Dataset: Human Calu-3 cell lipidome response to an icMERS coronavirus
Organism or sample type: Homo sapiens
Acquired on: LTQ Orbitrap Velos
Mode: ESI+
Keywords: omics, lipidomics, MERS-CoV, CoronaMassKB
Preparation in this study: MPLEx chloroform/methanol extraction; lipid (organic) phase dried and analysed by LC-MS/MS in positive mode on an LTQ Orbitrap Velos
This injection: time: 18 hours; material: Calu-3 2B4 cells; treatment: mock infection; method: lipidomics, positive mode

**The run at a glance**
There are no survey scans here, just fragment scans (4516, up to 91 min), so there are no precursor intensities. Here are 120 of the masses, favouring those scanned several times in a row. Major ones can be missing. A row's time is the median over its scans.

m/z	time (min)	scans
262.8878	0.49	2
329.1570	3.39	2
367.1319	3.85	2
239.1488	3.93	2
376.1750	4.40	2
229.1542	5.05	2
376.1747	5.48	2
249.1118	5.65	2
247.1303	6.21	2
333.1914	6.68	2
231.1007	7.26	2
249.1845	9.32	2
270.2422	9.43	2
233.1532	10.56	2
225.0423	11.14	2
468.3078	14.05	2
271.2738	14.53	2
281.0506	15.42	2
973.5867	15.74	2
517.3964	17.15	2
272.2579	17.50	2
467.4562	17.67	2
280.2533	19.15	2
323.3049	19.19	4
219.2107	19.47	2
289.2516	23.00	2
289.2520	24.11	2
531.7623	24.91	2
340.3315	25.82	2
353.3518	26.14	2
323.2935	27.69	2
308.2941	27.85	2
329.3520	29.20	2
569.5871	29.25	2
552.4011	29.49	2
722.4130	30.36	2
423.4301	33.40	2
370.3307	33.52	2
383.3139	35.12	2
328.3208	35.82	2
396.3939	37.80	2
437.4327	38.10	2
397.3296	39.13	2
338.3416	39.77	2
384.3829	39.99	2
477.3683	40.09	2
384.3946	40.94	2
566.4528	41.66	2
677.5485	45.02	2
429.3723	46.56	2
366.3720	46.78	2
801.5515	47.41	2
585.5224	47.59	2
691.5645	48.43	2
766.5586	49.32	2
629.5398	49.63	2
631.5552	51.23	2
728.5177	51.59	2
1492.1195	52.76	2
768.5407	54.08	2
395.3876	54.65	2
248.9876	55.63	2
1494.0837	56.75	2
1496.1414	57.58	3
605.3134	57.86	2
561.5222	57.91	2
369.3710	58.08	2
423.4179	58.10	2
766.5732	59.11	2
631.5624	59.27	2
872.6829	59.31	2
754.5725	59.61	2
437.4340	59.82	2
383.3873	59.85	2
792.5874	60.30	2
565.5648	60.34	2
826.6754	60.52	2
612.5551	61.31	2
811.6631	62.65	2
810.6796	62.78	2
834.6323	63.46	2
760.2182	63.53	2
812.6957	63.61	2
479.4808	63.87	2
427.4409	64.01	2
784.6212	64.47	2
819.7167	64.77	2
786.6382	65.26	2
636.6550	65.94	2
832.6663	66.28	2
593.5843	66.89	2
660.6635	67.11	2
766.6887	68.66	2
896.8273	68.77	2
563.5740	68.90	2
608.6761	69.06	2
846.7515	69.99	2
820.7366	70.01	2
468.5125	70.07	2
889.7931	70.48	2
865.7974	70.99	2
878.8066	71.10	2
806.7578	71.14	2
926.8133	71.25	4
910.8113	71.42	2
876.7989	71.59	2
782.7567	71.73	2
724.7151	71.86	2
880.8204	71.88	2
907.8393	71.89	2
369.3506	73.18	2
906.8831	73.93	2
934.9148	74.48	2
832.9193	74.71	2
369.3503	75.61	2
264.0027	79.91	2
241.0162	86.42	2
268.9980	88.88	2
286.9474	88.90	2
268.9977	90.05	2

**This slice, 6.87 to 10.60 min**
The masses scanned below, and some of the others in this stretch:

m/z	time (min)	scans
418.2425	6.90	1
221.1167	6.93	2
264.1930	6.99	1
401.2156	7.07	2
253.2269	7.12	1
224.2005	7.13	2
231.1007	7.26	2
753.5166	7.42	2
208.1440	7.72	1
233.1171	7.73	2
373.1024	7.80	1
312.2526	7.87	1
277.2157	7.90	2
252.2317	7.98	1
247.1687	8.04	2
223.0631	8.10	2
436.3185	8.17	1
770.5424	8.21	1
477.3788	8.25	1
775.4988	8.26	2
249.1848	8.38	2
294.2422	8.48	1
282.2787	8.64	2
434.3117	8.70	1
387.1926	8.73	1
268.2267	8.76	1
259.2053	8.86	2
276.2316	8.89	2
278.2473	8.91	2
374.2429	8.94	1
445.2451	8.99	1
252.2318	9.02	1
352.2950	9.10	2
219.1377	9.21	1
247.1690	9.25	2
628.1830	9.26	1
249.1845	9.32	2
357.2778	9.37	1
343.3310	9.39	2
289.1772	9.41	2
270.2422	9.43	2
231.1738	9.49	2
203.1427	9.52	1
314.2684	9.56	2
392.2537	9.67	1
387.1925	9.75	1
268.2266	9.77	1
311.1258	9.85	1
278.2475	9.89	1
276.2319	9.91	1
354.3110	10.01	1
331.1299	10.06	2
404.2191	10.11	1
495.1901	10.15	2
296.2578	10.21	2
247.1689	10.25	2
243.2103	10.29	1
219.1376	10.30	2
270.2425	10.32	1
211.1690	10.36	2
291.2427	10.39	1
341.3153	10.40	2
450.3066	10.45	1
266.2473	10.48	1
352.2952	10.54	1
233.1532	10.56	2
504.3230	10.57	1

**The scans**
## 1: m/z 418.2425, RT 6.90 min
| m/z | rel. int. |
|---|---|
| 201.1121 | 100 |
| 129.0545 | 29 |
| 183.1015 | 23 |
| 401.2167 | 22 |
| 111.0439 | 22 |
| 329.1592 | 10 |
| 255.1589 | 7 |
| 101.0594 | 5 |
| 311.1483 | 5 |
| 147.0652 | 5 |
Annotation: Formula C20H32O8, ion [M+NH4]+. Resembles (AA-BD)2 cylic (O=C1CCCCC(=O)OCCCCOC(=O)CCCCC(=O)OCCCCO1) but not peak for peak; possibly an isomer.
Annotated peaks:
101.0594: C5H9O2+
111.0439: C6H7O2+
129.0545: C6H9O3+
147.0652: C6H11O4+
183.1015: C10H15O3+
201.1121: C10H17O4+
255.1589: C14H23O4+ (loss of C6H13NO4)
401.2167: C20H33O8+ (loss of NH3)

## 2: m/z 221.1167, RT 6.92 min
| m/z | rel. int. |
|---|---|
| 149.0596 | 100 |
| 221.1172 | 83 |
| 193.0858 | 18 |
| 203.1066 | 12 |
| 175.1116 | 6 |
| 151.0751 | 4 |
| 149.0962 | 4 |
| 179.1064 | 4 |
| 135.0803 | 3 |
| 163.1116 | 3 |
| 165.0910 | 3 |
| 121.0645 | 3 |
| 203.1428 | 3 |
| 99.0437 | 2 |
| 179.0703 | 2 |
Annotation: The ion is C13H17O3+. Estimated probability 1.00.
Annotated peaks:
149.0596: C9H9O2+ (loss of C4H8O)
149.0962: C10H13O+ (loss of C3H4O2)
151.0751: C9H11O2+ (loss of C4H6O)
175.1116: C12H15O+ (loss of CH2O2)
193.0858: C11H13O3+ (loss of C2H4)
203.1066: C13H15O2+ (loss of H2O)
221.1172: C13H17O3+ (precursor)

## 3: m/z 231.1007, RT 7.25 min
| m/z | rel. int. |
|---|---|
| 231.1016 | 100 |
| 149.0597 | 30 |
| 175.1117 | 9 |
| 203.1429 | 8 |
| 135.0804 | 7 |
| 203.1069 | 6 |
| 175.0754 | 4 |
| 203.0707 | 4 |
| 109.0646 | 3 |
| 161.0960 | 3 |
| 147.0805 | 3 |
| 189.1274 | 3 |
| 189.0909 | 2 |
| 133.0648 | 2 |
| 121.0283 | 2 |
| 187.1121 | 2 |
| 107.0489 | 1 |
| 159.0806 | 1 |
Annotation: The ion is C14H15O3+. Estimated probability 1.00.
Annotated peaks:
107.0489: C7H7O+ (loss of C7H8O2)
109.0646: C7H9O+ (loss of C7H6O2)
121.0283: C7H5O2+ (loss of C7H10O)
133.0648: C9H9O+ (loss of C5H6O2)
135.0804: C9H11O+ (loss of C5H4O2)
147.0805: C10H11O+ (loss of C4H4O2)
149.0597: C9H9O2+ (loss of C5H6O)
159.0806: C11H11O+ (loss of C3H4O2)
161.0960: C11H13O+ (loss of C3H2O2)
175.0754: C11H11O2+ (loss of C3H4O)
175.1117: C12H15O+ (loss of C2O2)
187.1121: C13H15O+ (loss of CO2)
189.0909: C12H13O2+ (loss of C2H2O)
203.0707: C12H11O3+ (loss of C2H4)
203.1069: C13H15O2+ (loss of CO)
231.1016: C14H15O3+ (precursor)

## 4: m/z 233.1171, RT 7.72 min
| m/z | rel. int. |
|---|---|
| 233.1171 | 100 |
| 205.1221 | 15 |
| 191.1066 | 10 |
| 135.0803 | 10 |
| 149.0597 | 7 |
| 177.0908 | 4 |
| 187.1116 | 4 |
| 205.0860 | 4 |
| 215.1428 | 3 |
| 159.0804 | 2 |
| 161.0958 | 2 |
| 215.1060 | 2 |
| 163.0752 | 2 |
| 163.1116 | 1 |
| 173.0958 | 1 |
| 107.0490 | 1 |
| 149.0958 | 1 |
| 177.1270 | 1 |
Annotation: The ion is C14H17O3+. Estimated probability 0.99.
Annotated peaks:
107.0490: C7H7O+ (loss of C7H10O2)
135.0803: C9H11O+ (loss of C5H6O2)
149.0597: C9H9O2+ (loss of C5H8O)
149.0958: C10H13O+ (loss of C4H4O2)
159.0804: C11H11O+ (loss of C3H6O2)
161.0958: C11H13O+ (loss of C3H4O2)
163.0752: C10H11O2+ (loss of C4H6O)
163.1116: C11H15O+ (loss of C3H2O2)
173.0958: C12H13O+ (loss of C2H4O2)
177.0908: C11H13O2+ (loss of C3H4O)
177.1270: C12H17O+ (loss of C2O2)
187.1116: C13H15O+ (loss of CH2O2)
191.1066: C12H15O2+ (loss of C2H2O)
205.0860: C12H13O3+ (loss of C2H4)
205.1221: C13H17O2+ (loss of CO)
215.1060: C14H15O2+ (loss of H2O)
233.1171: C14H17O3+ (precursor)

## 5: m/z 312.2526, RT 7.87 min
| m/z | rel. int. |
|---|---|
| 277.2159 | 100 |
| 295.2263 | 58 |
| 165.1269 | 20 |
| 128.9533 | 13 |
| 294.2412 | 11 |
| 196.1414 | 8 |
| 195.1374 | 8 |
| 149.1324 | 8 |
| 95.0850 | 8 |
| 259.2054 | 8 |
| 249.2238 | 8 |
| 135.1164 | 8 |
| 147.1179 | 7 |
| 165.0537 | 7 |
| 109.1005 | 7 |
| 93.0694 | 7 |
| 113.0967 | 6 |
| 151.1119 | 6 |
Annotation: The ion is C18H34NO3+. Estimated probability 1.00.
Possible structures for C18H30O3 [M+NH4]+ (probability):
8-(5-hexylfuran-2-yl)octanoic acid, CCCCCCc1ccc(CCCCCCCC(=O)O)o1 (9%)
something else (91%)
Annotated peaks:
93.0694: C7H9+
95.0850: C7H11+
109.1005: C8H13+
113.0967: C7H13O+ (loss of C11H21NO2)
135.1164: C10H15+ (loss of C8H19NO3)
149.1324: C11H17+ (loss of C7H17NO3)
151.1119: C10H15O+ (loss of C8H19NO2)
165.1269: C11H17O+ (loss of C7H17NO2)
195.1374: C12H19O2+ (loss of C6H15NO)
259.2054: C18H27O+ (loss of 2 H2O + NH3)
277.2159: C18H29O2+ (loss of H2O + NH3)
294.2412: C18H32NO2+ (loss of H2O)
295.2263: C18H31O3+ (loss of NH3)

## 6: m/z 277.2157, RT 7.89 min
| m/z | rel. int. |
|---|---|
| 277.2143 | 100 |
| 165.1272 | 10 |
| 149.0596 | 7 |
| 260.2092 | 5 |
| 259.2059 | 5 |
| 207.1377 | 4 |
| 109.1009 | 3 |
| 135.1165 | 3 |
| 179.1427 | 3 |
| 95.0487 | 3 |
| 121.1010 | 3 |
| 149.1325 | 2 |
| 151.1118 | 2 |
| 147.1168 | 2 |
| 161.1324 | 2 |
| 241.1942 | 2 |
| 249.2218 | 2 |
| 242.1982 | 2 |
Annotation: The ion is C18H29O2+. Estimated probability 1.00.
Annotated peaks:
95.0487: C6H7O+ (loss of C12H22O)
109.1009: C8H13+ (loss of C10H16O2)
121.1010: C9H13+ (loss of C9H16O2)
135.1165: C10H15+ (loss of C8H14O2)
147.1168: C11H15+ (loss of C7H14O2)
149.0596: C9H9O2+ (loss of C9H20)
149.1325: C11H17+ (loss of C7H12O2)
151.1118: C10H15O+ (loss of C8H14O)
161.1324: C12H17+ (loss of C6H12O2)
165.1272: C11H17O+ (loss of C7H12O)
179.1427: C12H19O+ (loss of C6H10O)
207.1377: C13H19O2+ (loss of C5H10)
241.1942: C18H25+ (loss of 2 H2O)
249.2218: C17H29O+ (loss of CO)
259.2059: C18H27O+ (loss of H2O)
277.2143: C18H29O2+ (precursor)

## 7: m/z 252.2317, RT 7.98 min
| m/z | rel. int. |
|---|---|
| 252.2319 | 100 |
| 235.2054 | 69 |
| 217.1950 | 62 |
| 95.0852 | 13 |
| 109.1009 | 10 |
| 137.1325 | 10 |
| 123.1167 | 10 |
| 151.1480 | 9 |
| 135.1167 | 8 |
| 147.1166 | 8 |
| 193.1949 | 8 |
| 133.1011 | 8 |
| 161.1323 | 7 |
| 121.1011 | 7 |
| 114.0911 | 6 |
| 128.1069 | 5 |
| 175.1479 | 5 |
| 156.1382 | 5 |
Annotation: The ion is C16H30NO+. Estimated probability 0.98. Likely class: Fatty Acyls.
Annotated peaks:
95.0852: C7H11+ (loss of C9H19NO)
109.1009: C8H13+ (loss of C8H17NO)
114.0911: C6H12NO+ (loss of C10H18)
121.1011: C9H13+ (loss of C7H17NO)
123.1167: C9H15+ (loss of C7H15NO)
128.1069: C7H14NO+ (loss of C9H16)
133.1011: C10H13+
135.1167: C10H15+ (loss of C6H15NO)
137.1325: C10H17+ (loss of C6H13NO)
151.1480: C11H19+ (loss of C5H11NO)
156.1382: C9H18NO+ (loss of C7H12)
175.1479: C13H19+
193.1949: C14H25+ (loss of C2H5NO)
217.1950: C16H25+ (loss of H2O + NH3)
235.2054: C16H27O+ (loss of NH3)
252.2319: C16H30NO+ (precursor)

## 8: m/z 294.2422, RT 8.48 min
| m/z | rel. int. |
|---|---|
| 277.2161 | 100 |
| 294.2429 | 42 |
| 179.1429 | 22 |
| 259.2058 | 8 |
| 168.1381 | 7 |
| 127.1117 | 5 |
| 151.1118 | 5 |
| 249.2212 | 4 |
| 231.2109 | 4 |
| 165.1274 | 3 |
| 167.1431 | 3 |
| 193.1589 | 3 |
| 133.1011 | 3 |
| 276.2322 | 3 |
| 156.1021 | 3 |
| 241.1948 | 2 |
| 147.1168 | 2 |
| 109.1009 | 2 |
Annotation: The ion is C18H32NO2+. Estimated probability 1.00.
Annotated peaks:
127.1117: C8H15O+ (loss of C10H17NO)
151.1118: C10H15O+ (loss of C8H17NO)
168.1381: C10H18NO+ (loss of C8H14O)
179.1429: C12H19O+ (loss of C6H13NO)
249.2212: C17H29O+ (loss of CH3NO)
259.2058: C18H27O+ (loss of H2O + NH3)
277.2161: C18H29O2+ (loss of NH3)
294.2429: C18H32NO2+ (precursor)

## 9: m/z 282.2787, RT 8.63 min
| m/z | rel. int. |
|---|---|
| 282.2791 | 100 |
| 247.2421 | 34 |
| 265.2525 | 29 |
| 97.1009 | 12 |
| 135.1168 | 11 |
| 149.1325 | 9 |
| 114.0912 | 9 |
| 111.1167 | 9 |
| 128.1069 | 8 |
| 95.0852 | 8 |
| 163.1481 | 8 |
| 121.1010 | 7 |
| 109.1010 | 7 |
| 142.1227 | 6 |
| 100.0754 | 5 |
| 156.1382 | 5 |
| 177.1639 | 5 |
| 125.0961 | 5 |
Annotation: Lipid FA 18:1 amide (C18H35NO, [M+H]+), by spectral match.
Annotated peaks:
95.0852: C7H11+ (loss of C11H25NO)
97.1009: C7H13+ (loss of C11H23NO)
100.0754: C5H10NO+ (loss of C13H26)
109.1010: C8H13+ (loss of C10H23NO)
111.1167: C8H15+ (loss of C10H21NO)
114.0912: C6H12NO+ (loss of C12H24)
121.1010: C9H13+
125.0961: C8H13O+ (loss of C10H23N)
128.1069: C7H14NO+ (loss of C11H22)
135.1168: C10H15+
142.1227: C8H16NO+ (loss of C10H20)
149.1325: C11H17+
156.1382: C9H18NO+ (loss of C9H18)
247.2421: C18H31+ (loss of H2O + NH3)
265.2525: C18H33O+ (loss of NH3)
282.2791: C18H36NO+ (precursor)

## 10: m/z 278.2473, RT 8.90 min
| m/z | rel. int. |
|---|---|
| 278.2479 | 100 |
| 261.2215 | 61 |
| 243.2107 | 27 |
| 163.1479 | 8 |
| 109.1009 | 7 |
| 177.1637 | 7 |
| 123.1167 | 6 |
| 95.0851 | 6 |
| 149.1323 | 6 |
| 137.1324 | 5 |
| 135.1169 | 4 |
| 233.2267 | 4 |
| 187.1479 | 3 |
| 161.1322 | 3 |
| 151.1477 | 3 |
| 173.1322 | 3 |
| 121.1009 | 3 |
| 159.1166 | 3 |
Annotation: The ion is C18H32NO+. Estimated probability 0.99.
Annotated peaks:
95.0851: C7H11+ (loss of C11H21NO)
109.1009: C8H13+ (loss of C10H19NO)
121.1009: C9H13+ (loss of C9H19NO)
123.1167: C9H15+ (loss of C9H17NO)
135.1169: C10H15+ (loss of C8H17NO)
137.1324: C10H17+ (loss of C8H15NO)
149.1323: C11H17+ (loss of C7H15NO)
151.1477: C11H19+ (loss of C7H13NO)
161.1322: C12H17+ (loss of C6H15NO)
163.1479: C12H19+ (loss of C6H13NO)
177.1637: C13H21+ (loss of C5H11NO)
233.2267: C17H29+ (loss of CH3NO)
243.2107: C18H27+ (loss of H2O + NH3)
261.2215: C18H29O+ (loss of NH3)
278.2479: C18H32NO+ (precursor)

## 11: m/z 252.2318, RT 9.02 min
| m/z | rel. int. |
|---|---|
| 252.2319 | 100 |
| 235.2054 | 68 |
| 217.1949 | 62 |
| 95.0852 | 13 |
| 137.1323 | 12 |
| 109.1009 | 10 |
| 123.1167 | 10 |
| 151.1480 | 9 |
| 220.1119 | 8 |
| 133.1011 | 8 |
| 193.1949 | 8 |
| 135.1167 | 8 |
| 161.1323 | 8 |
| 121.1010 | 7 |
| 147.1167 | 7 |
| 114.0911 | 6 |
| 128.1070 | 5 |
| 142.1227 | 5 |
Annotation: The ion is C16H30NO+. Estimated probability 0.98. Likely class: Fatty Acyls.
Annotated peaks:
95.0852: C7H11+ (loss of C9H19NO)
109.1009: C8H13+ (loss of C8H17NO)
114.0911: C6H12NO+ (loss of C10H18)
121.1010: C9H13+ (loss of C7H17NO)
123.1167: C9H15+ (loss of C7H15NO)
128.1070: C7H14NO+ (loss of C9H16)
133.1011: C10H13+
135.1167: C10H15+ (loss of C6H15NO)
137.1323: C10H17+ (loss of C6H13NO)
142.1227: C8H16NO+ (loss of C8H14)
151.1480: C11H19+ (loss of C5H11NO)
193.1949: C14H25+ (loss of C2H5NO)
217.1949: C16H25+ (loss of H2O + NH3)
235.2054: C16H27O+ (loss of NH3)
252.2319: C16H30NO+ (precursor)

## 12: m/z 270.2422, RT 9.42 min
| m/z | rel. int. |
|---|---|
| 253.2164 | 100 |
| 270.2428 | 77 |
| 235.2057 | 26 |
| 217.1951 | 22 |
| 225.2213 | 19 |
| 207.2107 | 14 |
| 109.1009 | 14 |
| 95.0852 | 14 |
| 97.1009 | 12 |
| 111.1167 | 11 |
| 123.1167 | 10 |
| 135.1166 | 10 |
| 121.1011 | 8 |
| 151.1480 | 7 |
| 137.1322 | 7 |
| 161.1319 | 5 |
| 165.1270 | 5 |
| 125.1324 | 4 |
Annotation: The ion is C16H32NO2+. Estimated probability 0.99.
Annotated peaks:
95.0852: C7H11+ (loss of C9H21NO2)
97.1009: C7H13+ (loss of C9H19NO2)
109.1009: C8H13+ (loss of C8H19NO2)
111.1167: C8H15+ (loss of C8H17NO2)
121.1011: C9H13+
123.1167: C9H15+ (loss of C7H17NO2)
125.1324: C9H17+ (loss of C7H15NO2)
135.1166: C10H15+
137.1322: C10H17+ (loss of C6H15NO2)
151.1480: C11H19+ (loss of C5H13NO2)
207.2107: C15H27+ (loss of CH5NO2)
217.1951: C16H25+ (loss of 2 H2O + NH3)
225.2213: C15H29O+ (loss of CH3NO)
235.2057: C16H27O+ (loss of H2O + NH3)
253.2164: C16H29O2+ (loss of NH3)
270.2428: C16H32NO2+ (precursor)

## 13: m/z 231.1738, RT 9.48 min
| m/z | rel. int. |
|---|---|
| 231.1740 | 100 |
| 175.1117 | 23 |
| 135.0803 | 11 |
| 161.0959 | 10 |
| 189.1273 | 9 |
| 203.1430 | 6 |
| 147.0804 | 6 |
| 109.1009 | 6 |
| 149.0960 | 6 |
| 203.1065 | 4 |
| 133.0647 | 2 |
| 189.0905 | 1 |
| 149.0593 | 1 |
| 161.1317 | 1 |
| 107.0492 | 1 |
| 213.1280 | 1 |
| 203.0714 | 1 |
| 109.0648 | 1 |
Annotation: The ion is C16H23O+. Estimated probability 0.99.
Annotated peaks:
107.0492: C7H7O+ (loss of C9H16)
109.1009: C8H13+ (loss of C8H10O)
133.0647: C9H9O+ (loss of C7H14)
135.0803: C9H11O+ (loss of C7H12)
147.0804: C10H11O+ (loss of C6H12)
149.0960: C10H13O+ (loss of C6H10)
161.0959: C11H13O+ (loss of C5H10)
161.1317: C12H17+ (loss of C4H6O)
175.1117: C12H15O+ (loss of C4H8)
189.1273: C13H17O+ (loss of C3H6)
203.1430: C14H19O+ (loss of C2H4)
231.1740: C16H23O+ (precursor)

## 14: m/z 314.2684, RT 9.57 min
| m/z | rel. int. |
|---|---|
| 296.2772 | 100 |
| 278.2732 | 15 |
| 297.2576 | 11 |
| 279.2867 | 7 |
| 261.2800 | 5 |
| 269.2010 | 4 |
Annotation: Best ion formula, uncertain: C18H36NO3+. Much of the strong signal is not assigned to this ion.

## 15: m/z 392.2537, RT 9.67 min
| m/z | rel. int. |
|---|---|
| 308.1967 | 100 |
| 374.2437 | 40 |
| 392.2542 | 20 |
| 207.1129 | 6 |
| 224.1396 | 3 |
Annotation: Likely formula C21H33N3O4 ([M+H]+, ion C21H34N3O4+). Estimated probability 0.99. Likely class: Benzene and substituted derivatives.
Possible structures for C21H33N3O4 [M+H]+ (probability):
CC(C)(C)C(=O)Nc1cc(NC(=O)C(C)(C)C)c(O)c(NC(=O)C(C)(C)C)c1 (in silico) (4%)
CC(C)CC(=O)Nc1cc(NC(=O)CC(C)C)c(O)c(NC(=O)CC(C)C)c1 (in silico) (4%)
CCCCC(=O)Nc1cc(NC(=O)CCCC)c(O)c(NC(=O)CCCC)c1 (in silico) (3%)
something else (89%)
Annotated peaks:
207.1129: C11H15N2O2+ (loss of C10H19NO2)
308.1967: C16H26N3O3+ (loss of C5H8O)
374.2437: C21H32N3O3+ (loss of H2O)
392.2542: C21H34N3O4+ (precursor)

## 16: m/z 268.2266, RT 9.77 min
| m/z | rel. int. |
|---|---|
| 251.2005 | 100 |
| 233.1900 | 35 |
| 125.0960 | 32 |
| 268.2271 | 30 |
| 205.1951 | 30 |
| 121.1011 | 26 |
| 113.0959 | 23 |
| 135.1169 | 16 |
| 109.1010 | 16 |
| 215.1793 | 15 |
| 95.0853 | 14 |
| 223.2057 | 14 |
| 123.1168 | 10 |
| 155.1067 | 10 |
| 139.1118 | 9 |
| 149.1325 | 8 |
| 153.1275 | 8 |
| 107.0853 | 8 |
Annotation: The ion is C16H30NO2+. Estimated probability 0.99.
Annotated peaks:
95.0853: C7H11+ (loss of C9H19NO2)
107.0853: C8H11+ (loss of C8H19NO2)
109.1010: C8H13+ (loss of C8H17NO2)
113.0959: C7H13O+ (loss of C9H17NO)
121.1011: C9H13+ (loss of C7H17NO2)
123.1168: C9H15+ (loss of C7H15NO2)
125.0960: C8H13O+ (loss of C8H17NO)
135.1169: C10H15+ (loss of C6H15NO2)
139.1118: C9H15O+ (loss of C7H15NO)
149.1325: C11H17+ (loss of C5H13NO2)
153.1275: C10H17O+ (loss of C6H13NO)
155.1067: C9H15O2+ (loss of C7H15N)
205.1951: C15H25+ (loss of CH5NO2)
215.1793: C16H23+ (loss of 2 H2O + NH3)
223.2057: C15H27O+ (loss of CH3NO)
233.1900: C16H25O+ (loss of H2O + NH3)
251.2005: C16H27O2+ (loss of NH3)
268.2271: C16H30NO2+ (precursor)

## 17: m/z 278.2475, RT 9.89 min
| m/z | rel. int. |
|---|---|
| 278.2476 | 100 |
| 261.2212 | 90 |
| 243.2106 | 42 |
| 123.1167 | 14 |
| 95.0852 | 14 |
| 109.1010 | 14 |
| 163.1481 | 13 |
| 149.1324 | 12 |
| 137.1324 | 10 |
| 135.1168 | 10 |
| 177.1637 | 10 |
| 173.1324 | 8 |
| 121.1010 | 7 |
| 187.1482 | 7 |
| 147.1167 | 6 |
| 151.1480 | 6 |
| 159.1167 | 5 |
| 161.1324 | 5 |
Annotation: The ion is C18H32NO+. Estimated probability 0.98.
Annotated peaks:
95.0852: C7H11+ (loss of C11H21NO)
109.1010: C8H13+ (loss of C10H19NO)
121.1010: C9H13+ (loss of C9H19NO)
123.1167: C9H15+ (loss of C9H17NO)
135.1168: C10H15+ (loss of C8H17NO)
137.1324: C10H17+ (loss of C8H15NO)
147.1167: C11H15+ (loss of C7H17NO)
149.1324: C11H17+ (loss of C7H15NO)
151.1480: C11H19+ (loss of C7H13NO)
161.1324: C12H17+ (loss of C6H15NO)
163.1481: C12H19+ (loss of C6H13NO)
177.1637: C13H21+ (loss of C5H11NO)
243.2106: C18H27+ (loss of H2O + NH3)
261.2212: C18H29O+ (loss of NH3)
278.2476: C18H32NO+ (precursor)

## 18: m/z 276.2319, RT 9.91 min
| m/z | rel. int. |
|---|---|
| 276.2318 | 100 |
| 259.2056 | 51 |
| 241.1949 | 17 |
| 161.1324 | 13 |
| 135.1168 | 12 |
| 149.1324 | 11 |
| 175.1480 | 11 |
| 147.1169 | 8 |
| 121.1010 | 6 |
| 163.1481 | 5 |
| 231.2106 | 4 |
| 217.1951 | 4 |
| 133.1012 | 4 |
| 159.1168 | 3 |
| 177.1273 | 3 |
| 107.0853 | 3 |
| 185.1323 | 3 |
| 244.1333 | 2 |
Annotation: The ion is C18H30NO+. Estimated probability 0.98.
Annotated peaks:
107.0853: C8H11+ (loss of C10H19NO)
121.1010: C9H13+ (loss of C9H17NO)
133.1012: C10H13+ (loss of C8H17NO)
135.1168: C10H15+ (loss of C8H15NO)
147.1169: C11H15+ (loss of C7H15NO)
149.1324: C11H17+ (loss of C7H13NO)
159.1168: C12H15+ (loss of C6H15NO)
161.1324: C12H17+ (loss of C6H13NO)
163.1481: C12H19+ (loss of C6H11NO)
175.1480: C13H19+ (loss of C5H11NO)
177.1273: C12H17O+ (loss of C6H13N)
217.1951: C16H25+ (loss of C2H5NO)
231.2106: C17H27+ (loss of CH3NO)
241.1949: C18H25+ (loss of H2O + NH3)
259.2056: C18H27O+ (loss of NH3)
276.2318: C18H30NO+ (precursor)

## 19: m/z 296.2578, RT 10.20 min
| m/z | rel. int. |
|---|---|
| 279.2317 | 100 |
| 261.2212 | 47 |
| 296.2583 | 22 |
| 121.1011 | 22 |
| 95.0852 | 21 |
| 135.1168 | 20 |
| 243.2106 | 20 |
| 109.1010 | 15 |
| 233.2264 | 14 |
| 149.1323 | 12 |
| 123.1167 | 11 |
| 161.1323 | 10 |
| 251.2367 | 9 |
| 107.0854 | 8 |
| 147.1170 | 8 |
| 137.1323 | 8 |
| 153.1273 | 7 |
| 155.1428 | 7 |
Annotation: The ion is C18H34NO2+. Estimated probability 0.99.
Annotated peaks:
95.0852: C7H11+
107.0854: C8H11+ (loss of C10H23NO2)
109.1010: C8H13+ (loss of C10H21NO2)
121.1011: C9H13+ (loss of C9H21NO2)
123.1167: C9H15+ (loss of C9H19NO2)
135.1168: C10H15+ (loss of C8H19NO2)
137.1323: C10H17+ (loss of C8H17NO2)
147.1170: C11H15+
149.1323: C11H17+ (loss of C7H17NO2)
153.1273: C10H17O+ (loss of C8H17NO)
155.1428: C10H19O+ (loss of C8H15NO)
161.1323: C12H17+
233.2264: C17H29+ (loss of CH5NO2)
243.2106: C18H27+ (loss of 2 H2O + NH3)
251.2367: C17H31O+ (loss of CH3NO)
261.2212: C18H29O+ (loss of H2O + NH3)
279.2317: C18H31O2+ (loss of NH3)
296.2583: C18H34NO2+ (precursor)

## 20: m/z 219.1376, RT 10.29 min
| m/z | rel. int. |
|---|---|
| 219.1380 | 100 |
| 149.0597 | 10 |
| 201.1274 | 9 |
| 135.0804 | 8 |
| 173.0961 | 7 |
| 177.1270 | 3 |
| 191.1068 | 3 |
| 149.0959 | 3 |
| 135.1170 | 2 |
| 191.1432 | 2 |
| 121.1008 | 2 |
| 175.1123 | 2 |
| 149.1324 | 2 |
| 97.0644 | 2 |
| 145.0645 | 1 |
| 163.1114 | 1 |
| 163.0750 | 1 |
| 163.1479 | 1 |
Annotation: The ion is C14H19O2+. Estimated probability 1.00.
Annotated peaks:
97.0644: C6H9O+ (loss of C8H10O)
121.1008: C9H13+ (loss of C5H6O2)
135.0804: C9H11O+ (loss of C5H8O)
135.1170: C10H15+ (loss of C4H4O2)
145.0645: C10H9O+ (loss of C4H10O)
149.0597: C9H9O2+ (loss of C5H10)
149.0959: C10H13O+ (loss of C4H6O)
149.1324: C11H17+ (loss of C3H2O2)
163.0750: C10H11O2+ (loss of C4H8)
163.1114: C11H15O+ (loss of C3H4O)
163.1479: C12H19+ (loss of C2O2)
173.0961: C12H13O+ (loss of C2H6O)
175.1123: C12H15O+ (loss of C2H4O)
177.1270: C12H17O+ (loss of C2H2O)
191.1068: C12H15O2+ (loss of C2H4)
191.1432: C13H19O+ (loss of CO)
201.1274: C14H17O+ (loss of H2O)
219.1380: C14H19O2+ (precursor)

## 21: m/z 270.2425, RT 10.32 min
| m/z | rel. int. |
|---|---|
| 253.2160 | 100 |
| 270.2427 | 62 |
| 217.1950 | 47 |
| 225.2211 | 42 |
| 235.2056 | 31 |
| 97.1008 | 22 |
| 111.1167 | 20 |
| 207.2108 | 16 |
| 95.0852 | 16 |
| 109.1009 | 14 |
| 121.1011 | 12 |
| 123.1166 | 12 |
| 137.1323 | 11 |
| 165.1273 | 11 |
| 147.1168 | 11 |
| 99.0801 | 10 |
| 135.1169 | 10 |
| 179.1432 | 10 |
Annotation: The ion is C16H32NO2+. Estimated probability 0.99.
Annotated peaks:
95.0852: C7H11+ (loss of C9H21NO2)
97.1008: C7H13+ (loss of C9H19NO2)
99.0801: C6H11O+ (loss of C10H21NO)
109.1009: C8H13+ (loss of C8H19NO2)
111.1167: C8H15+ (loss of C8H17NO2)
121.1011: C9H13+
123.1166: C9H15+ (loss of C7H17NO2)
135.1169: C10H15+
137.1323: C10H17+ (loss of C6H15NO2)
147.1168: C11H15+
207.2108: C15H27+ (loss of CH5NO2)
217.1950: C16H25+ (loss of 2 H2O + NH3)
225.2211: C15H29O+ (loss of CH3NO)
235.2056: C16H27O+ (loss of H2O + NH3)
253.2160: C16H29O2+ (loss of NH3)
270.2427: C16H32NO2+ (precursor)

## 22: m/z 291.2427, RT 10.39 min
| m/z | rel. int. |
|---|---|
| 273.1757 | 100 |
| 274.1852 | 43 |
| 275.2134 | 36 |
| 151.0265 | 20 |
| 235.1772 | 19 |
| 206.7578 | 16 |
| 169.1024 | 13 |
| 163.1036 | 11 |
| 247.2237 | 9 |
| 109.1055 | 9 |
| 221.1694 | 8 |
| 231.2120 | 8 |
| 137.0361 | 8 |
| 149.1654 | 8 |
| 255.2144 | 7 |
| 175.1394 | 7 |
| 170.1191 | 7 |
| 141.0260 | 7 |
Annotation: Best ion formula, uncertain: C18H31N2O+. This scan alone may not settle the call.

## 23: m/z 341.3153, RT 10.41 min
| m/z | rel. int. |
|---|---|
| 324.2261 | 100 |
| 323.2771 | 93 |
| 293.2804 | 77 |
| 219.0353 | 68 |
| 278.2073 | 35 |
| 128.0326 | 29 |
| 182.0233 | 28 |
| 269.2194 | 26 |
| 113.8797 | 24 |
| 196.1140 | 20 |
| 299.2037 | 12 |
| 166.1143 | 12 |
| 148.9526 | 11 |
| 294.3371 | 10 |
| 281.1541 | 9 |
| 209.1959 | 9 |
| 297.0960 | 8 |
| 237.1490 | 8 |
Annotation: Best ion formula, uncertain: C20H41N2O2+. This scan alone may not settle the call. Much of the strong signal is not assigned to this ion.

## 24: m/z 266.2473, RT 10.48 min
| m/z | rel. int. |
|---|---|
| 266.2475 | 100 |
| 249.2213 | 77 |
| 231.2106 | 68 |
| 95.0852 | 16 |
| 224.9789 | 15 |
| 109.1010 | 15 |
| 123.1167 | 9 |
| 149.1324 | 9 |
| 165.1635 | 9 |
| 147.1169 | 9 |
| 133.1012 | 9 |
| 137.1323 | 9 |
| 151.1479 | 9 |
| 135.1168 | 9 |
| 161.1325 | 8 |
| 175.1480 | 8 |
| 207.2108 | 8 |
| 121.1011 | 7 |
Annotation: The ion is C17H32NO+. Estimated probability 0.96.
Annotated peaks:
95.0852: C7H11+ (loss of C10H21NO)
109.1010: C8H13+ (loss of C9H19NO)
121.1011: C9H13+ (loss of C8H19NO)
123.1167: C9H15+ (loss of C8H17NO)
133.1012: C10H13+
135.1168: C10H15+ (loss of C7H17NO)
137.1323: C10H17+ (loss of C7H15NO)
149.1324: C11H17+ (loss of C6H15NO)
151.1479: C11H19+ (loss of C6H13NO)
165.1635: C12H21+ (loss of C5H11NO)
207.2108: C15H27+ (loss of C2H5NO)
231.2106: C17H27+ (loss of H2O + NH3)
249.2213: C17H29O+ (loss of NH3)
266.2475: C17H32NO+ (precursor)

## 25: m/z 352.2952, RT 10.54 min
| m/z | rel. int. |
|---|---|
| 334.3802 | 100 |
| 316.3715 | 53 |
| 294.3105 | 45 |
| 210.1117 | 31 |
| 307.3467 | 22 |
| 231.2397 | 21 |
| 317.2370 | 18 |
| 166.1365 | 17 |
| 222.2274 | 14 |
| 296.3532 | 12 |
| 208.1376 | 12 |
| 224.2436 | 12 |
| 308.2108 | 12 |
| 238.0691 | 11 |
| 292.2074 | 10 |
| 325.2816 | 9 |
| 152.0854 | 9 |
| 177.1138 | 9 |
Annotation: Best ion formula, uncertain: C20H38N3O2+. This scan alone may not settle the call.

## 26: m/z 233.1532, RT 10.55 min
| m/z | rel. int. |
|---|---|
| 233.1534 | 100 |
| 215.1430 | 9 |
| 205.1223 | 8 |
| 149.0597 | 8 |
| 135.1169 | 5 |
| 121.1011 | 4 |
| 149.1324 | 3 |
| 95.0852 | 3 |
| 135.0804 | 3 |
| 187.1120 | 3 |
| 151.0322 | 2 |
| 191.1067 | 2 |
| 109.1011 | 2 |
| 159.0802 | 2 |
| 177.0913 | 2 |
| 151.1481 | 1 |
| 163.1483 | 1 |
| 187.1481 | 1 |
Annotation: The ion is C15H21O2+. Estimated probability 0.99.
Annotated peaks:
95.0852: C7H11+ (loss of C8H10O2)
109.1011: C8H13+ (loss of C7H8O2)
121.1011: C9H13+ (loss of C6H8O2)
135.0804: C9H11O+ (loss of C6H10O)
135.1169: C10H15+ (loss of C5H6O2)
149.0597: C9H9O2+ (loss of C6H12)
149.1324: C11H17+ (loss of C4H4O2)
151.1481: C11H19+ (loss of C4H2O2)
159.0802: C11H11O+ (loss of C4H10O)
163.1483: C12H19+ (loss of C3H2O2)
177.0913: C11H13O2+ (loss of C4H8)
187.1120: C13H15O+ (loss of C2H6O)
187.1481: C14H19+ (loss of CH2O2)
191.1067: C12H15O2+ (loss of C3H6)
205.1223: C13H17O2+ (loss of C2H4)
215.1430: C15H19O+ (loss of H2O)
233.1534: C15H21O2+ (precursor)

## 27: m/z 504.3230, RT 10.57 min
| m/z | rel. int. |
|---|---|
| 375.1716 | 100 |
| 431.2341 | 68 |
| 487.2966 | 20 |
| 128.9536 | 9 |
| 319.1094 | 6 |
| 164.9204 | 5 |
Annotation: Best ion formula, uncertain: C29H47NO4P+. Estimated probability 0.59.
Possible structures for C29H43O4P [M+NH4]+ (probability):
CC(C)(C)c1cc2c(c(C(C)(C)C)c1)OP(=O)(O)Oc1c(cc(C(C)(C)C)cc1C(C)(C)C)C2 (47%)
something else (53%)
Annotated peaks:
319.1094: C17H20O4P+ (loss of C12H27N)
375.1716: C21H28O4P+ (loss of C8H19N)
431.2341: C25H36O4P+ (loss of C4H11N)
487.2966: C29H44O4P+ (loss of NH3)

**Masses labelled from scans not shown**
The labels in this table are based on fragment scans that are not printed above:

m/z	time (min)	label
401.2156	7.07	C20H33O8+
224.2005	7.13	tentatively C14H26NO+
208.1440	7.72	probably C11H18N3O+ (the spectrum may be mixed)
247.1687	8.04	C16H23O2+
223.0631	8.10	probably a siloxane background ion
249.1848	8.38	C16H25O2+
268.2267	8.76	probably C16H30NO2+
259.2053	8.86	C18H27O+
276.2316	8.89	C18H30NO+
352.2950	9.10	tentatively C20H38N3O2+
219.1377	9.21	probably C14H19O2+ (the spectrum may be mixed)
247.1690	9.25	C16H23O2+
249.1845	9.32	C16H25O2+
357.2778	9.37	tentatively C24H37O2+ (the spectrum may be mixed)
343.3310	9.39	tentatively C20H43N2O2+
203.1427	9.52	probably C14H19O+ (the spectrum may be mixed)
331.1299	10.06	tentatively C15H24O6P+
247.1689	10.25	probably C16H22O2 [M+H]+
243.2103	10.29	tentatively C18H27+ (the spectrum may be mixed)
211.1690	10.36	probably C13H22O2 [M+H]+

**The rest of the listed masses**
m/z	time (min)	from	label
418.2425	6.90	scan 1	tentatively (AA-BD)2 cylic or an isomer, C20H32O8 [M+NH4]+, usually a lab contaminant
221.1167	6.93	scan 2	C13H17O3+
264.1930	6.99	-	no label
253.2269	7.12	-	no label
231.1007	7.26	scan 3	C14H15O3+
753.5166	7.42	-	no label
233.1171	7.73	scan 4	C14H17O3+
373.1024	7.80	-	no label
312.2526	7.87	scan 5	C18H34NO3+
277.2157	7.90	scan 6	C18H29O2+
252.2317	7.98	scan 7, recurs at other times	C16H30NO+ (perhaps background, or a peak's tail)
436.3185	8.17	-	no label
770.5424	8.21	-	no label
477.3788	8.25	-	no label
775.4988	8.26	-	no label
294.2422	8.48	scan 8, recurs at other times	C18H32NO2+ (perhaps background, or a peak's tail)
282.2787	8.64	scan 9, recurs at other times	putatively FA 18:1 amide, C18H35NO [M+H]+, usually a lab contaminant (perhaps background, or a peak's tail)
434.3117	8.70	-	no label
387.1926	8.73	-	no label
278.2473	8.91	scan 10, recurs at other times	C18H32NO+ (perhaps background, or a peak's tail)
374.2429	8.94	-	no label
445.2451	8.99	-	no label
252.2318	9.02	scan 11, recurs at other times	C16H30NO+ (perhaps background, or a peak's tail)
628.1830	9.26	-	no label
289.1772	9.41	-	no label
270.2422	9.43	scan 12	C16H32NO2+
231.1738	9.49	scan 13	C16H23O+
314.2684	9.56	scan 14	tentatively C18H36NO3+ (the spectrum may be mixed)
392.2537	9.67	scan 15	probably C21H33N3O4 [M+H]+
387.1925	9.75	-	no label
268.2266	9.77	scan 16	C16H30NO2+
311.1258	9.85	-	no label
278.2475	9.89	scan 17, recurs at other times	C18H32NO+ (perhaps background, or a peak's tail)
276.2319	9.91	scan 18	C18H30NO+
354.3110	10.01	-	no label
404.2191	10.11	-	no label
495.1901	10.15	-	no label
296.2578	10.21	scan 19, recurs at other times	C18H34NO2+ (perhaps background, or a peak's tail)
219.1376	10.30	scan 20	C14H19O2+
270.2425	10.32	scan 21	C16H32NO2+
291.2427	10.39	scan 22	tentatively C18H31N2O+
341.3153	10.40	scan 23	tentatively C20H41N2O2+ (the spectrum may be mixed)
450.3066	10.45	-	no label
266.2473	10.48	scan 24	C17H32NO+
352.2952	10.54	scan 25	tentatively C20H38N3O2+
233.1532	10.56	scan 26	C15H21O2+
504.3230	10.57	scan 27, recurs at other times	tentatively C29H47NO4P+ (perhaps background, or a peak's tail)